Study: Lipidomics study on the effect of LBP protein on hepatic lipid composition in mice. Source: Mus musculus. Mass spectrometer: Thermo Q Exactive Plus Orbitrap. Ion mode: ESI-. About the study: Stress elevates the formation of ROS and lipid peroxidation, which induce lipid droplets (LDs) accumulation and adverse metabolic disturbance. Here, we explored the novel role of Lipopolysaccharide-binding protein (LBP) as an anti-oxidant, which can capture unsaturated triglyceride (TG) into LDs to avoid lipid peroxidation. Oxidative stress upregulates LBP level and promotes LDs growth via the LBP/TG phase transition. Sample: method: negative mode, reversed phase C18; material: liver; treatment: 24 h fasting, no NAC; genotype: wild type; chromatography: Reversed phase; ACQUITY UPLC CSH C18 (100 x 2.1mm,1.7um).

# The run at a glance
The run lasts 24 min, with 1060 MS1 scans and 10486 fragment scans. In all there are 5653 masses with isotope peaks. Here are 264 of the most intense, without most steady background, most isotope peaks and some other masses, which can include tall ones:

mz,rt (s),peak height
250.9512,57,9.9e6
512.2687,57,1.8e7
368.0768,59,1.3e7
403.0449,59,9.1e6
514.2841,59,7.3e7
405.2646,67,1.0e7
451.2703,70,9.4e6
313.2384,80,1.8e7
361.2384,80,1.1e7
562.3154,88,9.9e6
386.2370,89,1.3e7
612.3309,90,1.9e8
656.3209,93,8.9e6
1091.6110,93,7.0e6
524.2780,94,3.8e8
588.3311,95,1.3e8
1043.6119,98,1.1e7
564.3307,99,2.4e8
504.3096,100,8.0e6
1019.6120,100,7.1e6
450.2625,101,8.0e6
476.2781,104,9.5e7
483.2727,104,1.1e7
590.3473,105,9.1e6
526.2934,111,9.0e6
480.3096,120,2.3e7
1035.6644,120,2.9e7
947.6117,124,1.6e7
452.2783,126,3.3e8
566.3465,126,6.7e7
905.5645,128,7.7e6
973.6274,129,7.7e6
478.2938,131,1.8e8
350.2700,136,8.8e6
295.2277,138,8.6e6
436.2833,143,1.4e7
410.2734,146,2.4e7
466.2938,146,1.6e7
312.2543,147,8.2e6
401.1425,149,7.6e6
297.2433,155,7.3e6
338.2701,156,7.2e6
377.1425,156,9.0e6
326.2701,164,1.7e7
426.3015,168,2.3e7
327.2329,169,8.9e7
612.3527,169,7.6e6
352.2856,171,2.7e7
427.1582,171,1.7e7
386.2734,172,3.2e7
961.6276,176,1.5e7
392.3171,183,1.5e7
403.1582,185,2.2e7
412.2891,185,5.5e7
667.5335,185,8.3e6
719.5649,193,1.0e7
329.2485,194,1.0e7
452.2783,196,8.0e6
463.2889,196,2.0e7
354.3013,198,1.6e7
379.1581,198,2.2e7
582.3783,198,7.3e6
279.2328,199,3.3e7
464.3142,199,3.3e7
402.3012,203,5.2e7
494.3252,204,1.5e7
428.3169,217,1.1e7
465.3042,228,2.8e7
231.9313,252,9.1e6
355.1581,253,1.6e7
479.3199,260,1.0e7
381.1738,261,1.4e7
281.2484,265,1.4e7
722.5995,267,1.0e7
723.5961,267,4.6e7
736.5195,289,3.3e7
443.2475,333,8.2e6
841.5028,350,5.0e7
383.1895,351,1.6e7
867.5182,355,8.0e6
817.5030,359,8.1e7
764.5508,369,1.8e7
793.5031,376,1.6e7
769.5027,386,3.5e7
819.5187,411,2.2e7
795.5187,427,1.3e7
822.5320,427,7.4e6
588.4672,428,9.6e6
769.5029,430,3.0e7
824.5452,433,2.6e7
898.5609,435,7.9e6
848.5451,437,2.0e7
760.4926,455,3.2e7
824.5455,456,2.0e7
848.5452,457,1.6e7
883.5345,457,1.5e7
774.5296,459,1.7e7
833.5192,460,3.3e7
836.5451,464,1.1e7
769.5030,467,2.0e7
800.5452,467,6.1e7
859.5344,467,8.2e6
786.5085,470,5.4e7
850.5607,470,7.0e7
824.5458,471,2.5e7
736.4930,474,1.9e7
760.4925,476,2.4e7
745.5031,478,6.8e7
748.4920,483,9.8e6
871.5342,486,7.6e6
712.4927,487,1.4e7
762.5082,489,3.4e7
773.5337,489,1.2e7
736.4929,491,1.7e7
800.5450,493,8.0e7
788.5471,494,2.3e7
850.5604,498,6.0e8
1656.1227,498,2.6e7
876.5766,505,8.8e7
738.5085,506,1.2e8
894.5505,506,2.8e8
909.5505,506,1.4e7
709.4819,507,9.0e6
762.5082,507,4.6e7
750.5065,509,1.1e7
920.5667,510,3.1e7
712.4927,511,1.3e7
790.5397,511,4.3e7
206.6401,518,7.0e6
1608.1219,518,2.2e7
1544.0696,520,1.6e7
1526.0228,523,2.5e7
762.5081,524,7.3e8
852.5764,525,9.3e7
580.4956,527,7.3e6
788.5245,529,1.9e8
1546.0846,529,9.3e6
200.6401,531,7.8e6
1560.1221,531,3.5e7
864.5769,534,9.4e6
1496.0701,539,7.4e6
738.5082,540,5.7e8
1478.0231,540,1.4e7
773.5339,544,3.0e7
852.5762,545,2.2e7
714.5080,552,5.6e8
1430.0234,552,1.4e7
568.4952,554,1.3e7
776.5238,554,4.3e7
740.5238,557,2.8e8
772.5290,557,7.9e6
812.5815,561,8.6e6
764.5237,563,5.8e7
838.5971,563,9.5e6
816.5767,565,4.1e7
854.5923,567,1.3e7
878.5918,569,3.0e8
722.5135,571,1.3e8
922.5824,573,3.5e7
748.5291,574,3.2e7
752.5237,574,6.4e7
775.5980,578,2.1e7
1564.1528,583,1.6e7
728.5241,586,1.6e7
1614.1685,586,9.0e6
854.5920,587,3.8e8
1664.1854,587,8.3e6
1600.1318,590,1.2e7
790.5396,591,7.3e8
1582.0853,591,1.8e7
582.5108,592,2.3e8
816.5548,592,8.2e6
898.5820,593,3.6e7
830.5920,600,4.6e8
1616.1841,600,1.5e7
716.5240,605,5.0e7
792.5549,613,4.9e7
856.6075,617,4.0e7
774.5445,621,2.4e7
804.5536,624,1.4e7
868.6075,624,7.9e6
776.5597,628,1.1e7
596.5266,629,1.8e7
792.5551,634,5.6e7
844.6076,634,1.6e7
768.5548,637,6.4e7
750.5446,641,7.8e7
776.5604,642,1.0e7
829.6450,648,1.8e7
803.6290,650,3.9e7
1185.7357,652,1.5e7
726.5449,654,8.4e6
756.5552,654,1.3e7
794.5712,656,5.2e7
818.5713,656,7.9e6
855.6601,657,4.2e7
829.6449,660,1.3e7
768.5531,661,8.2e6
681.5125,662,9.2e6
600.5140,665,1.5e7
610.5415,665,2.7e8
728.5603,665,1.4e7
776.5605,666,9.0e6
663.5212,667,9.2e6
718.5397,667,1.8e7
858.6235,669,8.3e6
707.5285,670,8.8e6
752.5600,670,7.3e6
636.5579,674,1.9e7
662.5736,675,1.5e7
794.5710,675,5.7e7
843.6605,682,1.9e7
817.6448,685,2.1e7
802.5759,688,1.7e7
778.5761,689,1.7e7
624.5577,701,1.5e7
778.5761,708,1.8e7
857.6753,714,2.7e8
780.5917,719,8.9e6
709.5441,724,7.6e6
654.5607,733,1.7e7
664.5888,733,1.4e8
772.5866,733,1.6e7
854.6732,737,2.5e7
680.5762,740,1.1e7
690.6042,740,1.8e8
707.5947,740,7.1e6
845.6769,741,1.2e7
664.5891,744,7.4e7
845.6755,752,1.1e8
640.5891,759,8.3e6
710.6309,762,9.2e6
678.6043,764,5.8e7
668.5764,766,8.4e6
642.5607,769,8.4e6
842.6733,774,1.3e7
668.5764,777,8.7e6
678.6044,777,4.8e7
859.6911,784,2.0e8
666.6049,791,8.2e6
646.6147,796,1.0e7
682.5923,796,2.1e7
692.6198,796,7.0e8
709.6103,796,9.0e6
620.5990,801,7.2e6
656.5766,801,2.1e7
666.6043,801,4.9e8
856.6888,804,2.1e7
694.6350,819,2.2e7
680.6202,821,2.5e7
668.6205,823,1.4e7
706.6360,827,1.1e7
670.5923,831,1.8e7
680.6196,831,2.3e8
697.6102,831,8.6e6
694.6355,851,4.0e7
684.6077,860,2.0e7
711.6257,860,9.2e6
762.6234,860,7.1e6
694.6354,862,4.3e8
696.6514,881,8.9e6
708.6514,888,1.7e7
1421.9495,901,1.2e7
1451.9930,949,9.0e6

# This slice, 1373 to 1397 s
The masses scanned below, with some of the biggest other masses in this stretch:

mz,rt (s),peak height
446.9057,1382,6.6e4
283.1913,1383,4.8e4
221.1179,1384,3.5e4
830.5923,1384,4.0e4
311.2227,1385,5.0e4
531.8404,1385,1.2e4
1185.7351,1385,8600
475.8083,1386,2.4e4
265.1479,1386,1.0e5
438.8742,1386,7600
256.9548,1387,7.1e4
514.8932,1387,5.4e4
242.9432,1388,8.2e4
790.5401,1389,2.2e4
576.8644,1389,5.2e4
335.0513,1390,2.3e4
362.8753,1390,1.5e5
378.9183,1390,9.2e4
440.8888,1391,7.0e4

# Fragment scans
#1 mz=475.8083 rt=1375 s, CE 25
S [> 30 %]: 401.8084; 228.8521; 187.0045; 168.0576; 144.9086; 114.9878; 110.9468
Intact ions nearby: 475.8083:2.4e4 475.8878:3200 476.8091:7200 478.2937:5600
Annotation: Reads as inorganic or metal-containing ion. (p = 0.65)

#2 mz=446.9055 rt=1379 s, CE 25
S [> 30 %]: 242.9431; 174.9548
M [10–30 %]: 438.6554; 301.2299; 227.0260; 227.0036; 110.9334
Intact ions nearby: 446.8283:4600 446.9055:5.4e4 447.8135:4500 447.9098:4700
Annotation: Reads as inorganic or metal-containing ion. This scan alone may not settle the call. (p = 0.78)

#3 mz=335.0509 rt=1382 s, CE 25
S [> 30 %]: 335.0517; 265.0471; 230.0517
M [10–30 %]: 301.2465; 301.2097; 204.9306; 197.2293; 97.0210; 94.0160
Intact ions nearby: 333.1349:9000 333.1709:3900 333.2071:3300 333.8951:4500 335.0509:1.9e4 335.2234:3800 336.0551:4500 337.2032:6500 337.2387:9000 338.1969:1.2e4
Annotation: Ion formula C15H9F6O2-; adduct and structure open. This scan alone may not settle the call.

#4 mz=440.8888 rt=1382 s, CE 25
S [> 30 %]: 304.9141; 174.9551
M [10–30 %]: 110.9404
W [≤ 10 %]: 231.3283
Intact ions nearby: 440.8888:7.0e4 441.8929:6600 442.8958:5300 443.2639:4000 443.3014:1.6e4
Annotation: Reads as inorganic or metal-containing ion. This scan alone may not settle the call. (p = 0.78)

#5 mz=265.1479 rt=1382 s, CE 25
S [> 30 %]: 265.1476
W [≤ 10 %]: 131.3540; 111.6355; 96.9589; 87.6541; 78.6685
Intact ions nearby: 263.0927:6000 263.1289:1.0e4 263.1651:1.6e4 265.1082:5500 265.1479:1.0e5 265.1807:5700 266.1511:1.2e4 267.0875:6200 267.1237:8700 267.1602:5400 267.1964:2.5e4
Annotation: Tentative composition C12H25O4S-. This scan alone may not settle the call.

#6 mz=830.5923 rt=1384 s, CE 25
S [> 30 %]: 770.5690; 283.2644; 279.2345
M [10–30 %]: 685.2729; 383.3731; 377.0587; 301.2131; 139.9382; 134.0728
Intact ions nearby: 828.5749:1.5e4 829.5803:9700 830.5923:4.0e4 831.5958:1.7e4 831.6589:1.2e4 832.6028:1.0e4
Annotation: Ion formula C45H85NO10P-; adduct and structure open. This scan alone may not settle the call.

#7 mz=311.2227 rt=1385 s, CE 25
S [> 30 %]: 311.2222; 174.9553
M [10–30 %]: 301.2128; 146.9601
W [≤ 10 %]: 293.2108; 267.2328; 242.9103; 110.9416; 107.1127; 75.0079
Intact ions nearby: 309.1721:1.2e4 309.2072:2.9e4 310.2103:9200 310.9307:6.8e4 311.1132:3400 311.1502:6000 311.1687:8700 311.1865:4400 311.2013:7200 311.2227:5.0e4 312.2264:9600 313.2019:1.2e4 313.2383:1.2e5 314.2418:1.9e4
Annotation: Tentative composition C18H31O4-. Much of the strong signal is not assigned to this ion. The spectrum may be mixed.

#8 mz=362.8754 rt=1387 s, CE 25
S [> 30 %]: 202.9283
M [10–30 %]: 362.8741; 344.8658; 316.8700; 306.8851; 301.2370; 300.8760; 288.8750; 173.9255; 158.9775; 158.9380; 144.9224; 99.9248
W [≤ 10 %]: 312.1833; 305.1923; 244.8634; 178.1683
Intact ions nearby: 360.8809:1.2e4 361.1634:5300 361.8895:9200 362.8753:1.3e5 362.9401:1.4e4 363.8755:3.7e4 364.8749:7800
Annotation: Reads as inorganic or metal-containing ion. (p = 0.80)

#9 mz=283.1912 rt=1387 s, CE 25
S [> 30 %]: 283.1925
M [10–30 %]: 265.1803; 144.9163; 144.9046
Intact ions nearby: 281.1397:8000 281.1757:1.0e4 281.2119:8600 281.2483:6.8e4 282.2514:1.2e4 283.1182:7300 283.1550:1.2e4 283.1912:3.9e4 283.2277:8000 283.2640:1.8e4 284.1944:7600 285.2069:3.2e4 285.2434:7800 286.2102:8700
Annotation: Ion formula C16H27O4-; adduct and structure open. This scan alone may not settle the call. The spectrum may be mixed.

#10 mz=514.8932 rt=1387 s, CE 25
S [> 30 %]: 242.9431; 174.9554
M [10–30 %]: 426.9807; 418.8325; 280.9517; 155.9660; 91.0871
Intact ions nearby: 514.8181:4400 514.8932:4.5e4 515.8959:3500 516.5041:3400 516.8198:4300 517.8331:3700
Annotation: Reads as inorganic or metal-containing ion. This scan alone may not settle the call. (p = 0.78)

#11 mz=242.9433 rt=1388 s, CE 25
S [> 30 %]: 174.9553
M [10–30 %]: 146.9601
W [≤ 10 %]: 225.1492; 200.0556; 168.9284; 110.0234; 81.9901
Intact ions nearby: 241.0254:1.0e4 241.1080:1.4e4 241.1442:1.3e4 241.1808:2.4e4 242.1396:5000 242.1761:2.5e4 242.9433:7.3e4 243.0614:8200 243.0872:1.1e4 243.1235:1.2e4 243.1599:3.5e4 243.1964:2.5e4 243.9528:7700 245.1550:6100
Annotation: Reads as inorganic or metal-containing ion. This scan alone may not settle the call. (p = 0.78) The spectrum may be mixed.

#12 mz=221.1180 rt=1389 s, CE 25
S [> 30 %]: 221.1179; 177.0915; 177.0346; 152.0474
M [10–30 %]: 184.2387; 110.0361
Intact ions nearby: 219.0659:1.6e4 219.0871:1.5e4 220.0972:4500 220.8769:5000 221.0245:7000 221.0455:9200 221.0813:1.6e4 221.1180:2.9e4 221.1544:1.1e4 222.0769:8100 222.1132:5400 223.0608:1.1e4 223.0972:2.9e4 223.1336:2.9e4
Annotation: Tentative composition C13H17O3-. This scan alone may not settle the call. (p = 0.87) The spectrum may be mixed.
Peak assignments: 221.1179 = C13H17O3- (precursor); 177.0915 = C11H13O2-; 152.0474 = C8H8O3-•

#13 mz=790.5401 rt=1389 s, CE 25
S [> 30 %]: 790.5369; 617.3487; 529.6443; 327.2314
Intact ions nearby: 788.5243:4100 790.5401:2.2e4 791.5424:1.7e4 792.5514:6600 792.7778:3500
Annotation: Tentative composition C45H77NO8P-.

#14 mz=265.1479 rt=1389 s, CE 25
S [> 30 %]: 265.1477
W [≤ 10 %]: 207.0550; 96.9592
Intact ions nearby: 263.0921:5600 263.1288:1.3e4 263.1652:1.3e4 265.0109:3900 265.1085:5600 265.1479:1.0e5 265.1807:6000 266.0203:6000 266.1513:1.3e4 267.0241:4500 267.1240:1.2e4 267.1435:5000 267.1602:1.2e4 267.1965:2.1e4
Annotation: Reads as inorganic or metal-containing ion. This scan alone may not settle the call. (p = 0.78)

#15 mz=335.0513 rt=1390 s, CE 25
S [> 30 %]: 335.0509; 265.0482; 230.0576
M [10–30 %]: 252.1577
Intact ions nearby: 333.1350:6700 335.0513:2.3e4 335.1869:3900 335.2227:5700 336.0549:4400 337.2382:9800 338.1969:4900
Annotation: [M-H]- of C15H10F6O2, probably Bisphenol AF, Oc1ccc(C(c2ccc(O)cc2)(C(F)(F)F)C(F)(F)F)cc1. (p = 0.71).
Ranked candidates for C15H10F6O2 [M-H]-: Bisphenol AF, Oc1ccc(C(c2ccc(O)cc2)(C(F)(F)F)C(F)(F)F)cc1: 71%; Oc1ccccc1C(c1ccccc1O)(C(F)(F)F)C(F)(F)F: 6%; none of these: 23%
Peak assignments: 335.0509 = C15H9F6O2- (precursor); 265.0482 = C14H8F3O2- (*C(c1ccc(O)cc1)(c1ccc(O)cc1)C(F)(F)F)

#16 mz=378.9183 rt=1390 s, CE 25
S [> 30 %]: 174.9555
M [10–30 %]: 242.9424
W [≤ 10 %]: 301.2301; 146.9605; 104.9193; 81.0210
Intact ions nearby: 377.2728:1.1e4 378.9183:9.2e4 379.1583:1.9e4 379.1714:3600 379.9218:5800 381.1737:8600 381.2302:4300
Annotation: Reads as inorganic or metal-containing ion. (p = 0.80)

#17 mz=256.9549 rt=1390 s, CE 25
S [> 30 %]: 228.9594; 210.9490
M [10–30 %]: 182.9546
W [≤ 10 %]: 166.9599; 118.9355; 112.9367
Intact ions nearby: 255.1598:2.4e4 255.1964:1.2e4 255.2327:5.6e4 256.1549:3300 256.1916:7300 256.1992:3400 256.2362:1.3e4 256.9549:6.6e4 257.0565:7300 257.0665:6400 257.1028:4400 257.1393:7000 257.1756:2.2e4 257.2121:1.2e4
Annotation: Reads as inorganic or metal-containing ion. (p = 0.80)

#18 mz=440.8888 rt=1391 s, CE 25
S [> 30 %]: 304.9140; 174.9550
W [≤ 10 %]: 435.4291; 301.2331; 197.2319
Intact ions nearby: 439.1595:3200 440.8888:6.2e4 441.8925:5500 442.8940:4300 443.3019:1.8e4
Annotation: Reads as inorganic or metal-containing ion. This scan alone may not settle the call. (p = 0.78)

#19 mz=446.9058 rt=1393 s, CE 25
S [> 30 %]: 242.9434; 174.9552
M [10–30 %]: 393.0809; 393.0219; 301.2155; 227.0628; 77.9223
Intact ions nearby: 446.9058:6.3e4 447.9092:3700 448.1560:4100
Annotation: Reads as inorganic or metal-containing ion. (p = 0.80)

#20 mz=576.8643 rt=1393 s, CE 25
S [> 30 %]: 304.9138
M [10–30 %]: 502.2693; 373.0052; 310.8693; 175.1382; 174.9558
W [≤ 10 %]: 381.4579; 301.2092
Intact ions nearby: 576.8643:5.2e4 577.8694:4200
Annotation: Reads as inorganic or metal-containing ion. This scan alone may not settle the call. (p = 0.78)

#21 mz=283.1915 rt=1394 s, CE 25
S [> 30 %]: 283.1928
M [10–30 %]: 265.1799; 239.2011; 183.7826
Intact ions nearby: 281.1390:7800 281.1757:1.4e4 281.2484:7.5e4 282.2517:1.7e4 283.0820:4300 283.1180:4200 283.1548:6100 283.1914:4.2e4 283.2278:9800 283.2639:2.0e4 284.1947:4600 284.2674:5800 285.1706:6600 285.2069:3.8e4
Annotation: C16H27O4-; most likely C16H28O4 as [M-H]-. No structure assigned. (p = 0.81) The spectrum may be mixed.
Peak assignments: 283.1928 = C16H27O4- (precursor); 265.1799 = C16H25O3-; 239.2011 = C15H27O2-

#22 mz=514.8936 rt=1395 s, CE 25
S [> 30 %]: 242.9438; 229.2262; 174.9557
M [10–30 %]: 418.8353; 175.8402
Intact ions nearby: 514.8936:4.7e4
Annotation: Reads as inorganic or metal-containing ion. This scan alone may not settle the call. (p = 0.78)

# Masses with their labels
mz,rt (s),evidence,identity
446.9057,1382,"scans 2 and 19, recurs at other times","probably an inorganic or metal-containing ion (perhaps background, or a peak's tail)"
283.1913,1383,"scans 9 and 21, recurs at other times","probably C16H28O4 [M-H]- (the spectrum may be mixed) (perhaps background, or a peak's tail)"
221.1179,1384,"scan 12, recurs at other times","tentatively C13H17O3- (the spectrum may be mixed) (perhaps background, or a peak's tail)"
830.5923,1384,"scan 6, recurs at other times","probably C45H85NO10P- (perhaps background, or a peak's tail)"
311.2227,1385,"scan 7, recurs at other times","tentatively C18H31O4- (the spectrum may be mixed) (perhaps background, or a peak's tail)"
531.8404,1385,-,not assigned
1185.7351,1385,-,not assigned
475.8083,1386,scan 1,probably an inorganic or metal-containing ion
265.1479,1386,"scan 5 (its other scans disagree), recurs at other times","tentatively C12H25O4S- (perhaps background, or a peak's tail)"
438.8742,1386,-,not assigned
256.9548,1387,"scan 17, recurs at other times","probably an inorganic or metal-containing ion (perhaps background, or a peak's tail)"
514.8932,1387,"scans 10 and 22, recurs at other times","probably an inorganic or metal-containing ion (perhaps background, or a peak's tail)"
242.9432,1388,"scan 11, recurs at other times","probably an inorganic or metal-containing ion (perhaps background, or a peak's tail)"
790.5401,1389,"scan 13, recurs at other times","tentatively C45H77NO8P- (perhaps background, or a peak's tail)"
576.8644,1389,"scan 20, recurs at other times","probably an inorganic or metal-containing ion (perhaps background, or a peak's tail)"
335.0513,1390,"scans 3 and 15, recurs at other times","likely Bisphenol AF, C15H10F6O2 [M-H]-, usually a lab contaminant (perhaps background, or a peak's tail)"
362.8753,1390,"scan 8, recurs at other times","probably an inorganic or metal-containing ion (perhaps background, or a peak's tail)"
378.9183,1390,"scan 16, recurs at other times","probably an inorganic or metal-containing ion (perhaps background, or a peak's tail)"
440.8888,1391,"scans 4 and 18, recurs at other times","probably an inorganic or metal-containing ion (perhaps background, or a peak's tail)"